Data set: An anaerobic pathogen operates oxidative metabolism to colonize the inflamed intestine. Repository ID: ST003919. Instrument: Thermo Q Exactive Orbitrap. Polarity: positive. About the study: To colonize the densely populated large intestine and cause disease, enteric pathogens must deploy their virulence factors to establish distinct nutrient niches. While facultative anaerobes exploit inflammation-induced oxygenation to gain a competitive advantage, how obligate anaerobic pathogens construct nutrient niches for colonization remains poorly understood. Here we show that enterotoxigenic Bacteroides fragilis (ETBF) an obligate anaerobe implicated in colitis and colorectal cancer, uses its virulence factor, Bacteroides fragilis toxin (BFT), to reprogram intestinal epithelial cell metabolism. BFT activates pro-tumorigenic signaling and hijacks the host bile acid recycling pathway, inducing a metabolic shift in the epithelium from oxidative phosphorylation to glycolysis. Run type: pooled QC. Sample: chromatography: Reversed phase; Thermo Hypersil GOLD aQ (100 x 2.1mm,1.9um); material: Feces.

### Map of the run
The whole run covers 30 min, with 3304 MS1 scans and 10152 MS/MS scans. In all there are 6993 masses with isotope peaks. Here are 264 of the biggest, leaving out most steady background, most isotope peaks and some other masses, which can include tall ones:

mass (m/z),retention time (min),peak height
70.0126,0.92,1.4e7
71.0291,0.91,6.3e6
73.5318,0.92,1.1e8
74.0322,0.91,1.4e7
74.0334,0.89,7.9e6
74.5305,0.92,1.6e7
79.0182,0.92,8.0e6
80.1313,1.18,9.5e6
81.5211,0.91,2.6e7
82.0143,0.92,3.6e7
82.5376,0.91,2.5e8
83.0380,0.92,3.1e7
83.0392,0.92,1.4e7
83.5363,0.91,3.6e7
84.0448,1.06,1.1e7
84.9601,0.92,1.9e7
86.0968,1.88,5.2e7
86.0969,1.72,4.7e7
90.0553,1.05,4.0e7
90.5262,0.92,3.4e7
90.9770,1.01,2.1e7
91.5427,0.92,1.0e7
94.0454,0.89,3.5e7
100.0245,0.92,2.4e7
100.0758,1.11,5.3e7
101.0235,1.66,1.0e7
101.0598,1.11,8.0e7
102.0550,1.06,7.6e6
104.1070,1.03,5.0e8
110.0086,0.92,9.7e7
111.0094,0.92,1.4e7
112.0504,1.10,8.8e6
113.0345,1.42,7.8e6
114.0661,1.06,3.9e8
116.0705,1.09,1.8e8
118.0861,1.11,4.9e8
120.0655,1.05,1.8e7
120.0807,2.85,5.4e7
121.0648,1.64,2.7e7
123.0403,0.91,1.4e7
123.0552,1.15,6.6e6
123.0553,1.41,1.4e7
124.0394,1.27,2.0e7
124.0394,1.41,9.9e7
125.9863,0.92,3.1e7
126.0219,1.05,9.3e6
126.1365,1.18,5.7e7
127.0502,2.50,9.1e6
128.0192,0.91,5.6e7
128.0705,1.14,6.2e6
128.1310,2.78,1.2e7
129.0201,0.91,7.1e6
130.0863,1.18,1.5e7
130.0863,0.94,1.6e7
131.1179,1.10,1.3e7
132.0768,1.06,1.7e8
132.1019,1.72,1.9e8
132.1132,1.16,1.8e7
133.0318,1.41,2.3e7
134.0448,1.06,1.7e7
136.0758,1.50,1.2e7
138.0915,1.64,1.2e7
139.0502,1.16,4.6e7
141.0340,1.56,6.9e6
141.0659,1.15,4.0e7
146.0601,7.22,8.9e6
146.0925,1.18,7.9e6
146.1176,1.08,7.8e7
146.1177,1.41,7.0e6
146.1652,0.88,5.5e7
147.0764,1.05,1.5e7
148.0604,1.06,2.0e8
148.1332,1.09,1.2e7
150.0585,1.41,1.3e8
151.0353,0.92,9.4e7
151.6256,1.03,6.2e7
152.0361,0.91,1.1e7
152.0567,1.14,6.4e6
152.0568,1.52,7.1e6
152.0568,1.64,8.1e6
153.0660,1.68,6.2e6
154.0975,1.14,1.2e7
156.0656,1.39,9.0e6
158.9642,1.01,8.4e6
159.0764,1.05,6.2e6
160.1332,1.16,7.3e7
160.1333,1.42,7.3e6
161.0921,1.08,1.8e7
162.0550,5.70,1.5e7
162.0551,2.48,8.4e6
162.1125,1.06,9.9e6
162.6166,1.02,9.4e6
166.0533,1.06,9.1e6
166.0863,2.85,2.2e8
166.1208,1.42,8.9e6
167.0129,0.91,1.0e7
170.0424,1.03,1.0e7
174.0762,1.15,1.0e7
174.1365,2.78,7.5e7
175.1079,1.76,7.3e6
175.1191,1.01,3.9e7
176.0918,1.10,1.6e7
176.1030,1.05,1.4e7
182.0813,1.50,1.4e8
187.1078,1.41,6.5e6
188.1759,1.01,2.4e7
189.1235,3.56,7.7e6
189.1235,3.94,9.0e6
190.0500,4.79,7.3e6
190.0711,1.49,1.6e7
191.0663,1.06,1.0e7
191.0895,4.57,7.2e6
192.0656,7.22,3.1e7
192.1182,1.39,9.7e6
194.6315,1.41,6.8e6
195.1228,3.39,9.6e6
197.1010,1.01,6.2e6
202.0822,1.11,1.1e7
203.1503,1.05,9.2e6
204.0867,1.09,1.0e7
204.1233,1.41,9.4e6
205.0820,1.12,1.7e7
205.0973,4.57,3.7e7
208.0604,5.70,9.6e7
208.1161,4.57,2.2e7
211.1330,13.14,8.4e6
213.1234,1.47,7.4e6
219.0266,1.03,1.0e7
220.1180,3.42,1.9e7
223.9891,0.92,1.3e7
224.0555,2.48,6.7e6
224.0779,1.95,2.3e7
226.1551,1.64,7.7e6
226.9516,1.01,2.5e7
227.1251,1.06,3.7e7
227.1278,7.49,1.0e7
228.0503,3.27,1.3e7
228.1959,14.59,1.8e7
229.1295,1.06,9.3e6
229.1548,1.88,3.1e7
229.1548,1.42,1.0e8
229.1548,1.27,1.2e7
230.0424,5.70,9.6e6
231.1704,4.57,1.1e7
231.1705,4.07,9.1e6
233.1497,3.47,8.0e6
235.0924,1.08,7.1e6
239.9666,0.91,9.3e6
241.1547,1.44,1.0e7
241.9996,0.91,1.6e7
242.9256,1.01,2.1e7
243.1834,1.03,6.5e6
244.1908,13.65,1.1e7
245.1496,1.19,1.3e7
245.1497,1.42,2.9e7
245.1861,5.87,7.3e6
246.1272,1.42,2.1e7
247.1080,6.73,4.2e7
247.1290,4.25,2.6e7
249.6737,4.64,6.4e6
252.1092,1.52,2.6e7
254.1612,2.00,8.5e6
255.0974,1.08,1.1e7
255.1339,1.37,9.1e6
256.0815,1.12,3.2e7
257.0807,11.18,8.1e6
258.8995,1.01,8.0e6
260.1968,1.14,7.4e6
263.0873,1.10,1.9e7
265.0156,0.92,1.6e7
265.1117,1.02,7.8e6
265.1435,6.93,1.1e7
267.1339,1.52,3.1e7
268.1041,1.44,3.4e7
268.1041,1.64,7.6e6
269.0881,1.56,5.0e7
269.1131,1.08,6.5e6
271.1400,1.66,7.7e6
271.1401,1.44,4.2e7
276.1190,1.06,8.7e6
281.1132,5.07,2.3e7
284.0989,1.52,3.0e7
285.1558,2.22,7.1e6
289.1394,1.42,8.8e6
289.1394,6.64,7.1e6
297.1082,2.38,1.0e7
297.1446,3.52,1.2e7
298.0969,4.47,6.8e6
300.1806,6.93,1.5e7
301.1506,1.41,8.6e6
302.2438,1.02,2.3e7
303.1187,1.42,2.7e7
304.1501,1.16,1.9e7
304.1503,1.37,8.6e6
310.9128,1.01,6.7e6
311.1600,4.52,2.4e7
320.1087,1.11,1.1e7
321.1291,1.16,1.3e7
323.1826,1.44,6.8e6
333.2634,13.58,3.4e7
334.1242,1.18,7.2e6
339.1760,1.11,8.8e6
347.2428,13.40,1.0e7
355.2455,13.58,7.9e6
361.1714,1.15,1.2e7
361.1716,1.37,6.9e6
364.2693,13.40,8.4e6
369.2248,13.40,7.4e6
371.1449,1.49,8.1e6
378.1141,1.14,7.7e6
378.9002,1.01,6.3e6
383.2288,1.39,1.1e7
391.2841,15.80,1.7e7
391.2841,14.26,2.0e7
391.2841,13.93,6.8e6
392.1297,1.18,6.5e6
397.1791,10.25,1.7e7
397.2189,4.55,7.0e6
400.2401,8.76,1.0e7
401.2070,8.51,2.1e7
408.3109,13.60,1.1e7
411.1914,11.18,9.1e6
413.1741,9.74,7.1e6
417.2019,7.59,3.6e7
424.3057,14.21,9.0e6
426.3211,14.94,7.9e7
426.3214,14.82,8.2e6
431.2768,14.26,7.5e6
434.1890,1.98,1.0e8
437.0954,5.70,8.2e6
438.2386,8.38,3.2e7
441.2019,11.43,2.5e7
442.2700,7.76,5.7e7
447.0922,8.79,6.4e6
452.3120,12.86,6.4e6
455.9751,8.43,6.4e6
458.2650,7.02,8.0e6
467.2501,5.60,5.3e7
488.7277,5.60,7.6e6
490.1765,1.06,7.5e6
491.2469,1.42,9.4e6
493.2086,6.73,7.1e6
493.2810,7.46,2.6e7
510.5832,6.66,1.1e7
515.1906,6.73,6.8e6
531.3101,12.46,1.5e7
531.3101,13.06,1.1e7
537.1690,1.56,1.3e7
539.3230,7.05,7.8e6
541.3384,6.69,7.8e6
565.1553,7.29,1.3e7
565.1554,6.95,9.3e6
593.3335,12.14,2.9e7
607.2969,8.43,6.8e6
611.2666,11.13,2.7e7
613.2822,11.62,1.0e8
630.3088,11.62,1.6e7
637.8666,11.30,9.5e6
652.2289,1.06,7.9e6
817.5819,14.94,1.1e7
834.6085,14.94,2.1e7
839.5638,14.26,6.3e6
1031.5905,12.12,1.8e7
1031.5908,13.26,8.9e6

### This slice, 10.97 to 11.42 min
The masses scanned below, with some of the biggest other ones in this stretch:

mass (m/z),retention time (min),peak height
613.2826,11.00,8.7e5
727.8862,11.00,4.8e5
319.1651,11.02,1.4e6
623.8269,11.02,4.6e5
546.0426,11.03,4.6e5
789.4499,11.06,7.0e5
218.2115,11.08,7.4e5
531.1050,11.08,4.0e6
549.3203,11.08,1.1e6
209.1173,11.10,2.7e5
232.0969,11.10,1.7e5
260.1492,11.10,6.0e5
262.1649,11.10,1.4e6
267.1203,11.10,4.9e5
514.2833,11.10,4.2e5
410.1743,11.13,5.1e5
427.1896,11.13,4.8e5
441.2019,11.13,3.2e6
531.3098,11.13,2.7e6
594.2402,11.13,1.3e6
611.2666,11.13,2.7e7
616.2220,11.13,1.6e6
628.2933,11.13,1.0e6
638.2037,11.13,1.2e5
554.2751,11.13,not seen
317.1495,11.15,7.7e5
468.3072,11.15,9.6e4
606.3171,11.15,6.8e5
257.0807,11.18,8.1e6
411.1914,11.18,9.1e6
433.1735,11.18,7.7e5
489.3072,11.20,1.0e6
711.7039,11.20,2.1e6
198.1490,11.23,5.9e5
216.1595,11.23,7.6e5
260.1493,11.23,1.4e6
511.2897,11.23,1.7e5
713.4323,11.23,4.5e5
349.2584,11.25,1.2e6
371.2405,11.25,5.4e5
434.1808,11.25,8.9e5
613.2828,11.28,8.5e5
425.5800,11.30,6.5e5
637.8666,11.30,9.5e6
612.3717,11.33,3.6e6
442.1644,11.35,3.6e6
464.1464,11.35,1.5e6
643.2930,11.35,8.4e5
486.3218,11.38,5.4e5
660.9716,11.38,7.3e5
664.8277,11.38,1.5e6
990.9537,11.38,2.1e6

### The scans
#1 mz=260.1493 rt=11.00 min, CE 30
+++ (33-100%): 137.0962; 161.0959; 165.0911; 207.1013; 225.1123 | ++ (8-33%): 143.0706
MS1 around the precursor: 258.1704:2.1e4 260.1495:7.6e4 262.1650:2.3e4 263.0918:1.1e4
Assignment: Composition C12H22NO5+; not identified further.
Assigned peaks: 137.0962: C9H13O+; 143.0706: C7H11O3+; 161.0959: C11H13O+; 165.0911: C10H13O2+; 207.1013: C12H15O3+ loss of 2 H2O + NH3; 225.1123: C12H17O4+ loss of H2O + NH3

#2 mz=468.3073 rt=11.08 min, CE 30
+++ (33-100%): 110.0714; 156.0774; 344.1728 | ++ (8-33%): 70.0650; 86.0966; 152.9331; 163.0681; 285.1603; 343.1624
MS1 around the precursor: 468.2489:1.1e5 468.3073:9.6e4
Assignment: Small ions: 110.0714 C5H8N3+, 86.0966 C5H12N+, 70.0650 C4H8N+. Commonly read as 110.0714 (histidine immonium), 86.0966 (leucine or isoleucine immonium), 70.0650 (proline immonium), though other structures fit. No formula scored well. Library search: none. The spectrum may be mixed.

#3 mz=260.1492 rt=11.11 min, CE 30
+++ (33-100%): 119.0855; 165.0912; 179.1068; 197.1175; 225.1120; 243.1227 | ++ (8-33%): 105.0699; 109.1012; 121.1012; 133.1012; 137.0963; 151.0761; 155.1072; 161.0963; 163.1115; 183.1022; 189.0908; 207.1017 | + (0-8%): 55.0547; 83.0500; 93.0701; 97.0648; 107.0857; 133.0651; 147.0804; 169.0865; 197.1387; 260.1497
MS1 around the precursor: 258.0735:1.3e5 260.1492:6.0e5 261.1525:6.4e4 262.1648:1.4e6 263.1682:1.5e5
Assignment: Composition C12H22NO5+; not identified further.
Assigned peaks: 55.0547: C4H7+; 105.0699: C8H9+; 107.0857: C8H11+; 109.1012: C8H13+; 119.0855: C9H11+; 121.1012: C9H13+; 133.1012: C10H13+; 137.0963: C9H13O+; 147.0804: C10H11O+; 151.0761: C9H11O2+; 155.1072: C9H15O2+; 161.0963: C11H13O+; 163.1115: C11H15O+; 165.0912: C10H13O2+; 179.1068: C11H15O2+; 183.1022: C10H15O3+ loss of C2H7NO2; 189.0908: C12H13O2+; 197.1175: C11H17O3+ loss of CH5NO2; 207.1017: C12H15O3+ loss of 2 H2O + NH3; 225.1120: C12H17O4+ loss of H2O + NH3; 243.1227: C12H19O5+ loss of NH3; 260.1497: precursor

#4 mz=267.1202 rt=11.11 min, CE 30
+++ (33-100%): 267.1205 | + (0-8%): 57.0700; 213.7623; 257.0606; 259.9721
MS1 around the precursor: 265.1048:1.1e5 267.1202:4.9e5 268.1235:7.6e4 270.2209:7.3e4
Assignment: Composition C12H20NaO5+; not identified further. Another ion of the same compound would help confirm this.

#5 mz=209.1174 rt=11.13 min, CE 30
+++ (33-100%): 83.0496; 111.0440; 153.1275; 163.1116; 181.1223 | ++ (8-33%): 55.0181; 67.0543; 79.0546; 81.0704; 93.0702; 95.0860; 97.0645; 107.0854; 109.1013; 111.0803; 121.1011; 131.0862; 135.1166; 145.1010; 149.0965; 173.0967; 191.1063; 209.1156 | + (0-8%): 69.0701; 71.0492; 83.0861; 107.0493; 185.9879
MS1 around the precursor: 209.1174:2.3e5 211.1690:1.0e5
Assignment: Composition C12H17O3+; not identified further. May be an in-source fragment.
Assigned peaks: 55.0181: C3H3O+; 67.0543: C5H7+; 69.0701: C5H9+; 71.0492: C4H7O+; 79.0546: C6H7+; 81.0704: C6H9+; 83.0496: C5H7O+; 83.0861: C6H11+; 93.0702: C7H9+; 95.0860: C7H11+; 97.0645: C6H9O+; 107.0493: C7H7O+; 107.0854: C8H11+; 109.1013: C8H13+; 111.0440: C6H7O2+ loss of C6H10O; 111.0803: C7H11O+ loss of C5H6O2; 121.1011: C9H13+ loss of C3H4O3; 131.0862: C10H11+ loss of C2H6O3; 135.1166: C10H15+ loss of C2H2O3; 145.1010: C11H13+ loss of CH2O2 + H2O; 149.0965: C10H13O+ loss of C2H4O2; 153.1275: C10H17O+ loss of C2O2; 163.1116: C11H15O+ loss of CH2O2; 173.0967: C12H13O+ loss of 2 H2O; 181.1223: C11H17O2+ loss of CO; 191.1063: C12H15O2+ loss of H2O; 209.1156: precursor

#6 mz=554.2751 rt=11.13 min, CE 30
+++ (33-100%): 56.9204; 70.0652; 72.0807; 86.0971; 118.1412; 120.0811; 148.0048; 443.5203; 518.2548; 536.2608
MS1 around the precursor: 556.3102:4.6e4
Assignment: Ion formula probably C26H45NNaO8S+. Another ion of the same compound would help confirm this.
Assigned peaks: 70.0652: C4H8N+; 72.0807: C4H10N+; 86.0971: C5H12N+; 120.0811: C8H10N+; 148.0048: C2H7NNaO3S+

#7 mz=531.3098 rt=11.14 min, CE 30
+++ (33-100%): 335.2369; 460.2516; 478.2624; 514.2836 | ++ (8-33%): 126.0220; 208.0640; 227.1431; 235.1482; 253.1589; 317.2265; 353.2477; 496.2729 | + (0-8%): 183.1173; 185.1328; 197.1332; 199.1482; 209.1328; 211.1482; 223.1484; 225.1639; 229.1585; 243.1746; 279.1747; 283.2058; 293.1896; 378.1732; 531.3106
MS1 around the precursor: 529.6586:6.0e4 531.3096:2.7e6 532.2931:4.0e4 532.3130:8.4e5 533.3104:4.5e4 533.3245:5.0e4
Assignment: Ion C26H47N2O7S+, likely [M+NH4]+ of C26H43NO7S; structure open. Likely class: Steroids and steroid derivatives.
Assigned peaks: 126.0220: C2H8NO3S+; 199.1482: C15H19+; 208.0640: C7H14NO4S+; 225.1639: C17H21+; 227.1431: C16H19O+; 460.2516: C26H38NO4S+; 478.2624: C26H40NO5S+ loss of 2 H2O + NH3; 496.2729: C26H42NO6S+ loss of H2O + NH3; 514.2836: C26H44NO7S+ loss of NH3; 531.3106: precursor

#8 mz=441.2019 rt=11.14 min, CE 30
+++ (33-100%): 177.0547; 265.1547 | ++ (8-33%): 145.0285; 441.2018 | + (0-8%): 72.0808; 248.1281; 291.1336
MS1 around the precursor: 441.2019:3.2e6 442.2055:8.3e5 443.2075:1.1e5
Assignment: C24H28N2O6, [M+H]+: Diferuloyl putrescine or an isomer (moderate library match). COc1cc(C=CC(=O)NCCCCNC(=O)C=Cc2ccc(O)c(OC)c2)ccc1O.
Assigned peaks: 145.0285: C9H5O2+; 177.0547: C10H9O3+; 248.1281: C14H18NO3+; 265.1547: C14H21N2O3+; 291.1336: C15H19N2O4+; 441.2018: precursor

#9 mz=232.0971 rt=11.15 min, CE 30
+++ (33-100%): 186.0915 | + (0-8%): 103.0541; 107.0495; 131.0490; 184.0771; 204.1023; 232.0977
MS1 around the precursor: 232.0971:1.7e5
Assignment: Composition C13H14NO3+; not identified further.
Assigned peaks: 103.0541: C8H7+; 131.0490: C9H7O+; 186.0915: C12H12NO+ loss of CH2O2; 204.1023: C12H14NO2+ loss of CO; 232.0977: precursor
Ranked candidates for C13H13NO3 [M+H]+: 2-(furan-2-ylamino)-3-phenylpropanoic acid, O=C(O)C(Cc1ccccc1)Nc1ccco1 0.08; O=C(O)C(Cc1ccccc1)N1CC=CC1=O (in silico) 0.04; none of these 0.88

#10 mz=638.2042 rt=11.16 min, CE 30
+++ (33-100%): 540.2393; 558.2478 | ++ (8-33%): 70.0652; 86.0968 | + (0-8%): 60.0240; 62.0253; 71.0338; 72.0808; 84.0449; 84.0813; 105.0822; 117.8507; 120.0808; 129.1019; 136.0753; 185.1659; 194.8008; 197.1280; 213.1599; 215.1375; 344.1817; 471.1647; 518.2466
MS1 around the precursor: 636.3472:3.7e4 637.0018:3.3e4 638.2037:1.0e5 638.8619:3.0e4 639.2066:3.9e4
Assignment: Precursor loses SO3 to 558.2478. Small ions: 129.1019 C6H13N2O+, 86.0968 C5H12N+, 72.0808 C4H10N+, 70.0652 C4H8N+. Commonly read as 86.0968 (leucine or isoleucine immonium), though other structures fit. No formula scored well. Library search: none.

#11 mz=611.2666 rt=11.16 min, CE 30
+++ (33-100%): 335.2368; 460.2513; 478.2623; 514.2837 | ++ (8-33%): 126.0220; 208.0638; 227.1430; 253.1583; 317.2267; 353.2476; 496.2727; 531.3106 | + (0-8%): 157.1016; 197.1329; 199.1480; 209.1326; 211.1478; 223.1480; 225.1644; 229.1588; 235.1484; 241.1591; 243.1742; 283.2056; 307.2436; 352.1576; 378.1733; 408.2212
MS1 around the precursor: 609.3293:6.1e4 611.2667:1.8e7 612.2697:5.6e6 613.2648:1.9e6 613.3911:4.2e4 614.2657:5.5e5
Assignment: Ion C26H47N2O10S2+, likely [M+NH4]+ of C26H43NO10S2; structure open.
Assigned peaks: 126.0220: C2H8NO3S+; 208.0638: C7H14NO4S+; 227.1430: C16H19O+; 514.2837: C26H44NO7S+ loss of H3NO3S; 531.3106: C26H47N2O7S+ loss of SO3
Ranked candidates for C26H43NO10S2 [M+NH4]+: CC(CCC(=O)NCCS(=O)(=O)O)C1CCC2C3C(O)CC4CC(OS(=O)(=O)O)CCC4(C)C3CC(=O)C12C (in silico) 0.16; CC(CCC(=O)NCCS(=O)(=O)O)C1CCC2C3C(OS(=O)(=O)O)CC4CC(O)CCC4(C)C3CC(=O)C12C (in silico) 0.03; none of these 0.81

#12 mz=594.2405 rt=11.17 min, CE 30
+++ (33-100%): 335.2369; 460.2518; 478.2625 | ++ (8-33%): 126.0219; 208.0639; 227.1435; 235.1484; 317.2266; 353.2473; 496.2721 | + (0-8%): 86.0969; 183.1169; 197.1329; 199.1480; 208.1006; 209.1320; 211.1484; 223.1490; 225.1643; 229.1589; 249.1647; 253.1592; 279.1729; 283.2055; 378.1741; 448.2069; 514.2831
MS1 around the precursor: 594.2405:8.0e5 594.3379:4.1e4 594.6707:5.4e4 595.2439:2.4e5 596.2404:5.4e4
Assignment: Elutes with scan 11, and the two masses fit one molecule, C26H43NO10S2, as [M+NH4]+ there and [M+H]+ here. The ion is then C26H44NO10S2+.

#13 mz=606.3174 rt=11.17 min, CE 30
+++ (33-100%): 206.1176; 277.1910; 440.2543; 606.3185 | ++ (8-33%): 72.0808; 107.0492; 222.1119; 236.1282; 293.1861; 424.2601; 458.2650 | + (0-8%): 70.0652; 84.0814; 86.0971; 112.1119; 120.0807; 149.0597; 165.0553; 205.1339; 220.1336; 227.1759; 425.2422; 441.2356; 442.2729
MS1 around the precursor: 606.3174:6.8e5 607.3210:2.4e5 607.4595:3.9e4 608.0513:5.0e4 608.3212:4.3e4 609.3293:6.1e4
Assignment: Ion formula probably C34H44N3O7+.
Assigned peaks: 70.0652: C4H8N+; 72.0808: C4H10N+; 86.0971: C5H12N+; 107.0492: C7H7O+; 205.1339: C12H17N2O+; 206.1176: C12H16NO2+; 222.1119: C12H16NO3+; 236.1282: C13H18NO3+; 277.1910: C16H25N2O2+; 293.1861: C16H25N2O3+; 424.2601: C25H34N3O3+; 440.2543: C25H34N3O4+; 458.2650: C25H36N3O5+; 606.3185: precursor
Ranked candidates for C34H43N3O7 [M+H]+: O=C(CCc1ccc(O)cc1)NCCCCN(CCCNC(=O)CCc1ccc(O)cc1)C(=O)CCc1ccc(O)c(O)c1 (in silico) 0.06; O=C(CCc1ccc(O)c(O)c1)NCCCCN(CCCNC(=O)CCc1ccc(O)cc1)C(=O)CCc1ccc(O)cc1 (in silico) 0.04; none of these 0.90

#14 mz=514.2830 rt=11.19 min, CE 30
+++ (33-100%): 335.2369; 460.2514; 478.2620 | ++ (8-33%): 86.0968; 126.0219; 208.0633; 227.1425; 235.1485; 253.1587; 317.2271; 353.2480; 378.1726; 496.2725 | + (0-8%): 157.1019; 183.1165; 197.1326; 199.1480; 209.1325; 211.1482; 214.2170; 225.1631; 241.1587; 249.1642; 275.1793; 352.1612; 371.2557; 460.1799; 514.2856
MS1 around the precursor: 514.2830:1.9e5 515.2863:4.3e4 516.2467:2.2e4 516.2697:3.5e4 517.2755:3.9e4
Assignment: Composition C26H44NO7S+; not identified further. Likely class: Steroids and steroid derivatives.
Assigned peaks: 86.0968: C5H12N+; 126.0219: C2H8NO3S+; 183.1165: C14H15+; 199.1480: C15H19+; 208.0633: C7H14NO4S+; 209.1325: C16H17+; 211.1482: C16H19+; 225.1631: C17H21+; 227.1425: C16H19O+; 235.1485: C18H19+; 253.1587: C18H21O+; 317.2271: C24H29+; 335.2369: C24H31O+; 353.2480: C24H33O2+; 460.2514: C26H38NO4S+ loss of 3 H2O; 478.2620: C26H40NO5S+ loss of 2 H2O; 496.2725: C26H42NO6S+ loss of H2O; 514.2856: precursor

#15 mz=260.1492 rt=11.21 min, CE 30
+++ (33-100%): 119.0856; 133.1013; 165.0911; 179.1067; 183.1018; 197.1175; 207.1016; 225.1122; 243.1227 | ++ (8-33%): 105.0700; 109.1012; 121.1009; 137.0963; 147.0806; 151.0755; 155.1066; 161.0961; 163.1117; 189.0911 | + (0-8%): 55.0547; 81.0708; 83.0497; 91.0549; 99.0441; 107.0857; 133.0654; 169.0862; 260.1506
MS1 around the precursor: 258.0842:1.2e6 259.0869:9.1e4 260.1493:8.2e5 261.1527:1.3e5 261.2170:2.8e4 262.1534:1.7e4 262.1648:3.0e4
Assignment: Composition C12H22NO5+; not identified further.
Assigned peaks: 55.0547: C4H7+; 83.0497: C5H7O+; 105.0700: C8H9+; 107.0857: C8H11+; 109.1012: C8H13+; 119.0856: C9H11+; 121.1009: C9H13+; 133.1013: C10H13+; 137.0963: C9H13O+; 147.0806: C10H11O+; 151.0755: C9H11O2+; 155.1066: C9H15O2+; 161.0961: C11H13O+; 163.1117: C11H15O+; 165.0911: C10H13O2+; 169.0862: C9H13O3+ loss of C3H9NO2; 179.1067: C11H15O2+; 183.1018: C10H15O3+ loss of C2H7NO2; 189.0911: C12H13O2+; 197.1175: C11H17O3+ loss of CH5NO2; 207.1016: C12H15O3+ loss of 2 H2O + NH3; 225.1122: C12H17O4+ loss of H2O + NH3; 243.1227: C12H19O5+ loss of NH3; 260.1506: precursor

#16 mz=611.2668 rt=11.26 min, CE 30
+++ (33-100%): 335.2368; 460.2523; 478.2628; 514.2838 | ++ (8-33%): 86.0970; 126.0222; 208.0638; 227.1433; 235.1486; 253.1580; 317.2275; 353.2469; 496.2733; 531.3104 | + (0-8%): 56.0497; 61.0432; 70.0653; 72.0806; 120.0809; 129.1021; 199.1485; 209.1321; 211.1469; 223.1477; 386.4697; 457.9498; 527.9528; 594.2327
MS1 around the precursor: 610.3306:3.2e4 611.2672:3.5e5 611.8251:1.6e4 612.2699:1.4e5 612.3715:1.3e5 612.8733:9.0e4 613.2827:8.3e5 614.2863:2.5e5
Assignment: Ion C26H47N2O10S2+, likely [M+NH4]+ of C26H43NO10S2; structure open.
Assigned peaks: 70.0653: C4H8N+; 72.0806: C4H10N+; 86.0970: C5H12N+; 120.0809: C8H10N+; 126.0222: C2H8NO3S+; 129.1021: C6H13N2O+; 208.0638: C7H14NO4S+; 227.1433: C16H19O+; 317.2275: C24H29+; 514.2838: C26H44NO7S+ loss of H3NO3S; 531.3104: C26H47N2O7S+ loss of SO3
Ranked candidates for C26H43NO10S2 [M+NH4]+: CC(CCC(=O)NCCS(=O)(=O)O)C1CCC2C3C(=O)CC4CC(OS(=O)(=O)O)CCC4(C)C3CC(O)C12C (in silico) 0.11; CC(CCC(=O)NCCS(=O)(=O)O)C1CCC2C3C(O)CC4CC(=O)CCC4(C)C3CC(OS(=O)(=O)O)C12C (in silico) 0.03; none of these 0.86

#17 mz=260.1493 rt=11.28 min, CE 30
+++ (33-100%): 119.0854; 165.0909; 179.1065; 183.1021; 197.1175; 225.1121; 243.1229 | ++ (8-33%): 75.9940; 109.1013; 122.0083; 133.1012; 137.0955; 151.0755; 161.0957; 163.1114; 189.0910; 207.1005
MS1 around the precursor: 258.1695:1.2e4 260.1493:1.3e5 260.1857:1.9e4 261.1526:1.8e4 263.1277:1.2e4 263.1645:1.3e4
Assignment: Composition C12H22NO5+; not identified further.
Assigned peaks: 109.1013: C8H13+; 119.0854: C9H11+; 133.1012: C10H13+; 137.0955: C9H13O+; 151.0755: C9H11O2+; 161.0957: C11H13O+; 163.1114: C11H15O+; 165.0909: C10H13O2+; 179.1065: C11H15O2+; 183.1021: C10H15O3+ loss of C2H7NO2; 189.0910: C12H13O2+; 197.1175: C11H17O3+ loss of CH5NO2; 225.1121: C12H17O4+ loss of H2O + NH3; 243.1229: C12H19O5+ loss of NH3

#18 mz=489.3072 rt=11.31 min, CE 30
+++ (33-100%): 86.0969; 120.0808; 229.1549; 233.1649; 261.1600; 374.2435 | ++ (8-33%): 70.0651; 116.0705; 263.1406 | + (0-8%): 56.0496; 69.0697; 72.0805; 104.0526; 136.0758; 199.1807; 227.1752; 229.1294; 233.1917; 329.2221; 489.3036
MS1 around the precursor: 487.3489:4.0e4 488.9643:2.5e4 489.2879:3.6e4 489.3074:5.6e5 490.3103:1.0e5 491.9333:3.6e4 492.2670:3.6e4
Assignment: Ion C26H41N4O5+, likely [M+H]+ of C26H40N4O5; structure open.
Assigned peaks: 70.0651: C4H8N+; 86.0969: C5H12N+; 116.0705: C5H10NO2+; 120.0808: C8H10N+; 199.1807: C11H23N2O+; 227.1752: C12H23N2O2+; 229.1549: C11H21N2O3+; 233.1649: C14H21N2O+; 261.1600: C15H21N2O2+; 329.2221: C20H29N2O2+; 374.2435: C21H32N3O3+; 489.3036: precursor
Ranked candidates for C26H40N4O5 [M+H]+: CCC(C)C(N)C(=O)NC(Cc1ccccc1)C(=O)NC(C(=O)N1CCCC1C(=O)O)C(C)CC (in silico) 0.09; CCC(C)C(N)C(=O)NC(Cc1ccccc1)C(=O)NC(CC(C)C)C(=O)N1CCCC1C(=O)O (in silico) 0.03; CCC(C)C(NC(=O)C(Cc1ccccc1)NC(=O)C(N)CC(C)C)C(=O)N1CCCC1C(=O)O (in silico) 0.03; none of these 0.85

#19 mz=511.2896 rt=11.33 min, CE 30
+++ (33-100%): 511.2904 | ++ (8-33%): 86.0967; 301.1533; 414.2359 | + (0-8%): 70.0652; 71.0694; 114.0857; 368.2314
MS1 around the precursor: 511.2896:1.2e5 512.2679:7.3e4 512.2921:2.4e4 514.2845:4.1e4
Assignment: Appears at about the same time as scan 18, and the two masses fit one molecule, C26H40N4O5, as [M+H]+ there and [M+Na]+ here. The ion is then C26H40N4NaO5+.
Assigned peaks: 70.0652: C4H8N+; 86.0967: C5H12N+; 301.1533: C15H22N2NaO3+; 368.2314: C20H31N3NaO2+; 414.2359: C21H33N3NaO4+ loss of C5H7NO; 511.2904: precursor

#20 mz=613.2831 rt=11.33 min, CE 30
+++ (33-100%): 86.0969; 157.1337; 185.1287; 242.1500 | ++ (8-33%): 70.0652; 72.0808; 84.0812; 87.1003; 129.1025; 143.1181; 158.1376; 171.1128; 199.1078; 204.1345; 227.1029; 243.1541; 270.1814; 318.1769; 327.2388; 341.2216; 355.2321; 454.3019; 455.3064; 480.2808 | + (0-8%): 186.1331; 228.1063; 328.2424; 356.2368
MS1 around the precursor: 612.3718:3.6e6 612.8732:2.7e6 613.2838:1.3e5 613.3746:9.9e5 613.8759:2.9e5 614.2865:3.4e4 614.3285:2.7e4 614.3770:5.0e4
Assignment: [M+NH4]+ of C26H45NO10S2; a weak lead is 3-Sulfocholyltaurine, CC(CCC(=O)NCCS(=O)(=O)O)C1CCC2C3C(O)CC4CC(OS(=O)(=O)O)CCC4(C)C3CC(O)C12C or something close to it. This scan alone may not settle the call. The spectrum may be mixed.
Assigned peaks: 70.0652: C4H8N+; 72.0808: C4H10N+; 84.0812: C5H10N+; 86.0969: C5H12N+; 129.1025: C6H13N2O+; 143.1181: C7H15N2O+; 157.1337: C8H17N2O+; 171.1128: C8H15N2O2+; 185.1287: C9H17N2O2+; 199.1078: C9H15N2O3+; 227.1029: C10H15N2O4+; 355.2321: C16H35O8+
Ranked candidates for C26H45NO10S2 [M+NH4]+: 3-Sulfocholyltaurine, CC(CCC(=O)NCCS(=O)(=O)O)C1CCC2C3C(O)CC4CC(OS(=O)(=O)O)CCC4(C)C3CC(O)C12C 0.13; CC(CCC(=O)NCCS(=O)(=O)O)C1CCC2C3C(OS(=O)(=O)O)CC4CC(O)CCC4(C)C3CC(O)C12C 0.06; CC(CCC(=O)NCCS(=O)(=O)O)C1CCC2C3C(OS(=O)(=O)O)C(O)C4CC(O)CCC4(C)C3CCC12C 0.04; none of these 0.77

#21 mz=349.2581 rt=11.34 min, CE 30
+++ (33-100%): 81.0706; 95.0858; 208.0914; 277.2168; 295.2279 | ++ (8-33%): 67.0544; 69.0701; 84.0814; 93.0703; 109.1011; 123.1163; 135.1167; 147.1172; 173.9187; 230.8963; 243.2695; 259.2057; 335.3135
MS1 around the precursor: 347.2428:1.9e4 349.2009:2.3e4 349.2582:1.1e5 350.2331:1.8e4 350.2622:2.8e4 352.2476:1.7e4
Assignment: Small ions: 147.1172 C11H15+, 135.1167 C10H15+, 109.1011 C8H13+, 95.0858 C7H11+, 93.0703 C7H9+, 69.0701 C5H9+, 67.0544 C5H7+. No formula scored well. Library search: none.

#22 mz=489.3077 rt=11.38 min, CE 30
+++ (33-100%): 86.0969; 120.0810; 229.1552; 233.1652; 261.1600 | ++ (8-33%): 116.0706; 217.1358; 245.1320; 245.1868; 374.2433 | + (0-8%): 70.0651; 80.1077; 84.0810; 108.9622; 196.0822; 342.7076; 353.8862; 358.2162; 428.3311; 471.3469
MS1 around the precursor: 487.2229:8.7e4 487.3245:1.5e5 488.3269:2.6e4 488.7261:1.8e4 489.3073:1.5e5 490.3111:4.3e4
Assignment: Ion C26H41N4O5+, likely [M+H]+ of C26H40N4O5; structure open.
Assigned peaks: 70.0651: C4H8N+; 84.0810: C5H10N+; 86.0969: C5H12N+; 116.0706: C5H10NO2+; 120.0810: C8H10N+; 229.1552: C11H21N2O3+; 233.1652: C14H21N2O+; 245.1320: C19H17+; 245.1868: C12H25N2O3+; 261.1600: C15H21N2O2+; 358.2162: C25H28NO+; 374.2433: C21H32N3O3+
Ranked candidates for C26H40N4O5 [M+H]+: CCC(C)C(N)C(=O)NC(Cc1ccccc1)C(=O)NC(C(=O)N1CCCC1C(=O)O)C(C)CC (in silico) 0.09; CCC(C)C(N)C(=O)NC(Cc1ccccc1)C(=O)NC(CC(C)C)C(=O)N1CCCC1C(=O)O (in silico) 0.03; CCC(C)C(NC(=O)C(Cc1ccccc1)NC(=O)C(N)CC(C)C)C(=O)N1CCCC1C(=O)O (in silico) 0.03; none of these 0.85

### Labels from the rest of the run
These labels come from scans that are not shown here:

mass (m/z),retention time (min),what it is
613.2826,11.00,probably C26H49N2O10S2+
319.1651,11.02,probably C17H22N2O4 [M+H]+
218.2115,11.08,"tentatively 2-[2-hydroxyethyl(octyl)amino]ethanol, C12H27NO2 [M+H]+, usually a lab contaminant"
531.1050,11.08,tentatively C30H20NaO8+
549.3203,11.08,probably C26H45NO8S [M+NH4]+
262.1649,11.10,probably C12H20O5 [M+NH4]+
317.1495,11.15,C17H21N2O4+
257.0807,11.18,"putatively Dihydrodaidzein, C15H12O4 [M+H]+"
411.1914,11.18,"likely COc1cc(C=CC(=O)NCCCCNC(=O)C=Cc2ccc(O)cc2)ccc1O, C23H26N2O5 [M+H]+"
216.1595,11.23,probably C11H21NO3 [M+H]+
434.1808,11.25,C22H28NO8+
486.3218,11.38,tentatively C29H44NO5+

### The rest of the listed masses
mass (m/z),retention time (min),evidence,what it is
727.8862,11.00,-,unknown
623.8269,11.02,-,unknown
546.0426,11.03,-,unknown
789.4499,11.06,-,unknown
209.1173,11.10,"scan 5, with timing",probably [M+H-2H2O]+ of the molecule that gives 262.1649 (C12H20O5)
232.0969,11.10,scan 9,C13H14NO3+
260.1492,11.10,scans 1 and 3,C12H22NO5+
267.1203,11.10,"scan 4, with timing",probably [M+Na]+ of the molecule that gives 262.1649 (C12H20O5)
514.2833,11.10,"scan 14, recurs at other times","C26H44NO7S+ (perhaps background, or a peak's tail)"
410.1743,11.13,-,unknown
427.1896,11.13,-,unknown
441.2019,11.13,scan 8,"tentatively Diferuloyl putrescine or an isomer, C24H28N2O6 [M+H]+"
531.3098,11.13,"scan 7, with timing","C26H47N2O7S+, probably an in-source fragment of the molecule that gives 611.2666 (C26H43NO10S2)"
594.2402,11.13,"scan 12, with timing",probably [M+H]+ of the molecule that gives 611.2666 (C26H43NO10S2)
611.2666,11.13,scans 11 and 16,probably C26H43NO10S2 [M+NH4]+
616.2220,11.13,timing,probably [M+Na]+ of the molecule that gives 611.2666 (C26H43NO10S2)
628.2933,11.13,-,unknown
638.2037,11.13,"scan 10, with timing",probably [M+2Na-H]+ of the molecule that gives 611.2666 (C26H43NO10S2)
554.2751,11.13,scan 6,"tentatively C26H45NNaO8S+ (not in the survey scan, so doubtful)"
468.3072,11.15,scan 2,unknown
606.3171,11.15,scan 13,tentatively C34H44N3O7+
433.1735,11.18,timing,probably [M+Na]+ of the molecule that gives 411.1914 (C23H26N2O5)
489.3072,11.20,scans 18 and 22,probably C26H40N4O5 [M+H]+
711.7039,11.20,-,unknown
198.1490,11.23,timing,probably [M+H-H2O]+ of the molecule that gives 216.1595 (C11H21NO3)
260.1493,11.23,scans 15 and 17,C12H22NO5+
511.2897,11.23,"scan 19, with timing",probably [M+Na]+ of the molecule that gives 489.3072 (C26H40N4O5)
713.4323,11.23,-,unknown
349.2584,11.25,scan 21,unknown
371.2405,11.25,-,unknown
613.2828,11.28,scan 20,"tentatively 3-Sulfocholyltaurine or an isomer, C26H45NO10S2 [M+NH4]+ (the spectrum may be mixed)"
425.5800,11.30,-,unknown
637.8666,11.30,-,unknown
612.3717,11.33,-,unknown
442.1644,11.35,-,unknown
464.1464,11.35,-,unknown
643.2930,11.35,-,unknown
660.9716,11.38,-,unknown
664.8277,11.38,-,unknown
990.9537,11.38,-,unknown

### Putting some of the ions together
- At 11.10 min, 3 masses probably come from one molecule, C12H20O5: 262.1649 [M+NH4]+, 267.1203 [M+Na]+ and 209.1173 [M+H-2H2O]+.
- At 11.13 min, 5 masses probably come from one molecule, C26H43NO10S2: 611.2666 [M+NH4]+, 594.2402 [M+H]+, 616.2220 [M+Na]+, 638.2037 [M+2Na-H]+ and 531.3098 fragment.
- At 11.18 min, 2 masses probably come from one molecule, likely COc1cc(C=CC(=O)NCCCCNC(=O)C=Cc2ccc(O)cc2)ccc1O (C23H26N2O5): 411.1914 [M+H]+ and 433.1735 [M+Na]+.
- At 11.20 min, 2 masses probably come from one molecule, C26H40N4O5: 489.3072 [M+H]+ and 511.2897 [M+Na]+.
- At 11.23 min, 2 masses probably come from one molecule, C11H21NO3: 216.1595 [M+H]+ and 198.1490 [M+H-H2O]+.